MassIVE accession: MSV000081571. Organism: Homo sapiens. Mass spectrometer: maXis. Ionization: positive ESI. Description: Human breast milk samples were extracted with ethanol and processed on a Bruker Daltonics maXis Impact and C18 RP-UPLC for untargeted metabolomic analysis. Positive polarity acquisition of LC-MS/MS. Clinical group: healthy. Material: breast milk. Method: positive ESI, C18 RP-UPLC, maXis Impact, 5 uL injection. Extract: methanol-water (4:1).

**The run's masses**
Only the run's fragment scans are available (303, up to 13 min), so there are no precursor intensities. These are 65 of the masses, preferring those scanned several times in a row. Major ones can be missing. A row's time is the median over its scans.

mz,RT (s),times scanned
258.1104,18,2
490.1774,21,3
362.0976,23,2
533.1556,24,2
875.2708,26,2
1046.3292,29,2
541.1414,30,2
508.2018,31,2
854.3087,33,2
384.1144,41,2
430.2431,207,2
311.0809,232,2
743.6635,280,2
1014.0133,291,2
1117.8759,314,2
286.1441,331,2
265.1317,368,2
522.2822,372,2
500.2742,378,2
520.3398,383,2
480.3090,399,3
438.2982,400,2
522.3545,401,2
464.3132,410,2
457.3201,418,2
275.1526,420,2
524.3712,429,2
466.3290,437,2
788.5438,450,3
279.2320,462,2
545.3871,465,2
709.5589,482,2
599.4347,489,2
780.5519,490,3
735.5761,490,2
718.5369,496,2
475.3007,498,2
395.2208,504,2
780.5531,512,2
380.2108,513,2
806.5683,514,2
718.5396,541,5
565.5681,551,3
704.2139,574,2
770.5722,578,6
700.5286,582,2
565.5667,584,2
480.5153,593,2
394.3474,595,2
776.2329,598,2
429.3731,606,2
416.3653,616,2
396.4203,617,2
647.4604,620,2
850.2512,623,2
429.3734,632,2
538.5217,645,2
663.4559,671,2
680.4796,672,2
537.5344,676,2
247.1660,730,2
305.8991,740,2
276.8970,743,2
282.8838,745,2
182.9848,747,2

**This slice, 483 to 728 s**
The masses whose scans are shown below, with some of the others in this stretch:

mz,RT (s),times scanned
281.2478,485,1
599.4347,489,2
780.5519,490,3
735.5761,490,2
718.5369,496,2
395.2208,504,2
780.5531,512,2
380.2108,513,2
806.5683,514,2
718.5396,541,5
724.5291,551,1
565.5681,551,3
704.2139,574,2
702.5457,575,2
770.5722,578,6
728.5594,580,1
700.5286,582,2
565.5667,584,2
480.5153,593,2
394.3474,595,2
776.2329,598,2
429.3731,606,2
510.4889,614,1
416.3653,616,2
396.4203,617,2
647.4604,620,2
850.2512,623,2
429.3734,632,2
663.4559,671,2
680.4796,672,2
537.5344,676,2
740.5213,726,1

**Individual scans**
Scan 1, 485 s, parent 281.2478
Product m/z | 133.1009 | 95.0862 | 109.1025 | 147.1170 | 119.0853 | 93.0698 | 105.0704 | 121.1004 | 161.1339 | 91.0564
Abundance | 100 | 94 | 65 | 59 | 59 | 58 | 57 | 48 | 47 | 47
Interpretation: Ion formula C18H33O2+; adduct and structure open. Class: Fatty Acyls.
Peak assignments: 93.0698 C7H9+; 95.0862 C7H11+; 105.0704 C8H9+; 119.0853 C9H11+; 121.1004 C9H13+; 133.1009 C10H13+; 147.1170 C11H15+

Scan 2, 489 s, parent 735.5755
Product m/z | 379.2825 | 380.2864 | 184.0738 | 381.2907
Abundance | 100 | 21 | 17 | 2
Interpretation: Ion formula C42H80NaO8+; adduct and structure open. Class: Glycerolipids.
Peak assignments: 379.2825 C21H40NaO4+

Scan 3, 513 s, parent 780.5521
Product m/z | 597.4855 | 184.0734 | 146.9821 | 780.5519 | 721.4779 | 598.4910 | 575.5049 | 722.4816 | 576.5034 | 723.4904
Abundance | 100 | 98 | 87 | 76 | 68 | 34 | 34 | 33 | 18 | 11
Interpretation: Ion formula C42H80NNaO8P+; adduct and structure open. Class: Glycerophospholipids.
Peak assignments: 146.9821 C2H5NaO4P+; 575.5049 C37H67O4+; 721.4779 C39H71NaO8P+ (C3H9N lost); 723.4904 C39H73NaO8P+ (C3H7N lost); 780.5519 C42H80NNaO8P+ precursor

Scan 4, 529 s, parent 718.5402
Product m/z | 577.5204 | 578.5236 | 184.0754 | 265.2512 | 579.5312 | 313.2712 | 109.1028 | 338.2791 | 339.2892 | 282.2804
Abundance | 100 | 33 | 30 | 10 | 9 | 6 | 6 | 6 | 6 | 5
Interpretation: Ion formula C39H77NO8P+; adduct and structure open. Class: Glycerophospholipids.
Peak assignments: 184.0754 C12H10NO+; 282.2804 C18H36NO+; 339.2892 C21H39O3+; 577.5204 C37H69O4+

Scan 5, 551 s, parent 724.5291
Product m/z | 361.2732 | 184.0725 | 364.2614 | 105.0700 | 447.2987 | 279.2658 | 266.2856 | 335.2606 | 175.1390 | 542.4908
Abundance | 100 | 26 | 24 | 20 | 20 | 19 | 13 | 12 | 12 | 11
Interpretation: Ion formula C41H75NO7P+; adduct and structure open. Class: Glycerophospholipids.
Peak assignments: 105.0700 C8H9+; 184.0725 C5H15NO4P+; 335.2606 C24H33N+•; 361.2732 C23H37O3+; 364.2614 C18H39NO4P+

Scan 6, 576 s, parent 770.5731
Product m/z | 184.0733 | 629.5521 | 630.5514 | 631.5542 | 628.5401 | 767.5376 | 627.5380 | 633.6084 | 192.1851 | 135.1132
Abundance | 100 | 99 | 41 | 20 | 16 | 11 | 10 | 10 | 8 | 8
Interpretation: Ion formula C43H81NO8P+; adduct and structure open. Class: Glycerophospholipids.
Peak assignments: 184.0733 C5H15NO4P+; 628.5401 C37H75NO4P+; 629.5521 C41H73O4+

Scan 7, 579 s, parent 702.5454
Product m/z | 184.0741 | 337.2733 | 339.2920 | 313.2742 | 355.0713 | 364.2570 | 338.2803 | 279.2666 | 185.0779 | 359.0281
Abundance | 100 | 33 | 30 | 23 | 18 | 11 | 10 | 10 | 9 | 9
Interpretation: Ion formula C39H77NO7P+; adduct and structure open. Class: Glycerophospholipids.
Peak assignments: 184.0741 C5H15NO4P+; 313.2742 C19H37O3+; 337.2733 C21H37O3+; 339.2920 C24H37N+•

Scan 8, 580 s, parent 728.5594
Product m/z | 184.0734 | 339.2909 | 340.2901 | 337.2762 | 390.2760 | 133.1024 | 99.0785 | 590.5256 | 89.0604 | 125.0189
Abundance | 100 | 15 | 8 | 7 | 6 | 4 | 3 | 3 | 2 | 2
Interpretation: Ion formula C41H79NO7P+; adduct and structure open. Class: Glycerophospholipids.
Peak assignments: 184.0734 C5H15NO4P+; 339.2909 C21H39O3+; 390.2760 C20H41NO4P+

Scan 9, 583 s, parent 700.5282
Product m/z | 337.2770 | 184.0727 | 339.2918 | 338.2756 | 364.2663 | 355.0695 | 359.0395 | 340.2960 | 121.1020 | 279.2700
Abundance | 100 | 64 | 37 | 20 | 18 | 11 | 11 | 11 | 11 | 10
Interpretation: C39H75NO7P+; most likely C39H74NO7P as [M+H]+. No structure assigned. Class: Glycerophospholipids.
Peak assignments: 121.1020 C9H13+; 184.0727 C5H15NO4P+; 337.2770 C24H35N+•; 339.2918 C24H37N+•

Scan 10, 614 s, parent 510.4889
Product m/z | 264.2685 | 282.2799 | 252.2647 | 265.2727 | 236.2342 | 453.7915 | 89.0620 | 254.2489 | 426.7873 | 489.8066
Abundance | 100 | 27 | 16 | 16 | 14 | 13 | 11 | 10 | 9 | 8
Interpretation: [M+H]+ of Cer 18:1;O2/14:0, C32H63NO3 (rule-based lipid annotation).
Peak assignments: 254.2489 C16H32NO+; 264.2685 C18H34N+; 282.2799 C18H36NO+

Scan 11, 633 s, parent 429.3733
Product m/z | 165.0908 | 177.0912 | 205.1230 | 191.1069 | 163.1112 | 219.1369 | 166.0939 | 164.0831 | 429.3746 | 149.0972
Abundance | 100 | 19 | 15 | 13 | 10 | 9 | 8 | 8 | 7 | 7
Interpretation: Ion formula C29H49O2+; adduct and structure open. Class: Prenol lipids.
Chance of each structure for C29H48O2 [M+H]+: Cc1c(C)c2c(c(C)c1O)CCC(C)(C=CCC(C)CCCC(C)CCCC(C)C)O2: 0.26; something else: 0.74
Peak assignments: 163.1112 C11H15O+; 165.0908 C10H13O2+; 177.0912 C11H13O2+; 191.1069 C12H15O2+; 205.1230 C13H17O2+; 429.3746 C29H49O2+ precursor

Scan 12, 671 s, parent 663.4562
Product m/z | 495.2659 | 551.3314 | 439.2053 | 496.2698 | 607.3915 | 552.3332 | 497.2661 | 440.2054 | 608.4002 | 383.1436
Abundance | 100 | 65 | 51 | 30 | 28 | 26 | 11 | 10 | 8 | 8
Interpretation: [M+H]+, C42H63O4P, CC(C)(C)c1ccc(OP(=O)(Oc2ccc(C(C)(C)C)cc2C(C)(C)C)Oc2ccc(C(C)(C)C)cc2C(C)(C)C)c(C(C)(C)C)c1, Tris(2,4-di-tert-butylphenyl)phosphate [level 2]. Compound class: Organic acids and derivatives > Organic phosphoric acids and derivatives.
Peak assignments: 495.2659 C30H40O4P+; 607.3915 C38H56O4P+ (C4H8 lost)

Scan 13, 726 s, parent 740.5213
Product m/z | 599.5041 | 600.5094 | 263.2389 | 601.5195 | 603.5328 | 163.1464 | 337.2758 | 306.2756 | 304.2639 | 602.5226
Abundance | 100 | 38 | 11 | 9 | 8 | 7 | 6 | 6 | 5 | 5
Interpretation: [M+H]+ of PE 36:4, C41H74NO8P (rule-based lipid annotation).
Peak assignments: 304.2639 C20H34NO+; 599.5041 C39H67O4+; 601.5195 C39H69O4+; 603.5328 C39H71O4+

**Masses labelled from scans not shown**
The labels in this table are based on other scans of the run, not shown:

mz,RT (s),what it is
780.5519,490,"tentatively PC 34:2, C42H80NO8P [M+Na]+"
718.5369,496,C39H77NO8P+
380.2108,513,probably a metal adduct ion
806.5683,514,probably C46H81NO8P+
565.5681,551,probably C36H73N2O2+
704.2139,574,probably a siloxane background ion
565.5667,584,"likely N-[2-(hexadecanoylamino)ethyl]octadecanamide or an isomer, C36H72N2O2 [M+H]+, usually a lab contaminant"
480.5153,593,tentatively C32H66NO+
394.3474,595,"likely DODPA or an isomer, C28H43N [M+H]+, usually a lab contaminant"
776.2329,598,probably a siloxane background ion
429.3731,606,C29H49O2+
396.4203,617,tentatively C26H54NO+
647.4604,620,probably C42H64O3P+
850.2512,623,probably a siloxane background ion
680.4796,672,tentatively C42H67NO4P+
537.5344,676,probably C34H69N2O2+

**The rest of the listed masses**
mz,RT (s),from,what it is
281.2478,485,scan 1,C18H33O2+
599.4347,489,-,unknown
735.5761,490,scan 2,C42H80NaO8+
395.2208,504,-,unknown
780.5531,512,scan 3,C42H80NNaO8P+
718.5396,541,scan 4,C39H77NO8P+
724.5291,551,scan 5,C41H75NO7P+
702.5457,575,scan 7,C39H77NO7P+
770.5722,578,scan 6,C43H81NO8P+
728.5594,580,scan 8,C41H79NO7P+
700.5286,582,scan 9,probably C39H74NO7P [M+H]+
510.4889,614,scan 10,"Cer 18:1;O2/14:0, C32H63NO3 [M+H]+"
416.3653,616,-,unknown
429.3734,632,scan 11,C29H49O2+
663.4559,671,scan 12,"putatively Tris(2,4-di-tert-butylphenyl)phosphate, C42H63O4P [M+H]+, usually a lab contaminant"
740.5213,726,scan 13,"PE 36:4, C41H74NO8P [M+H]+"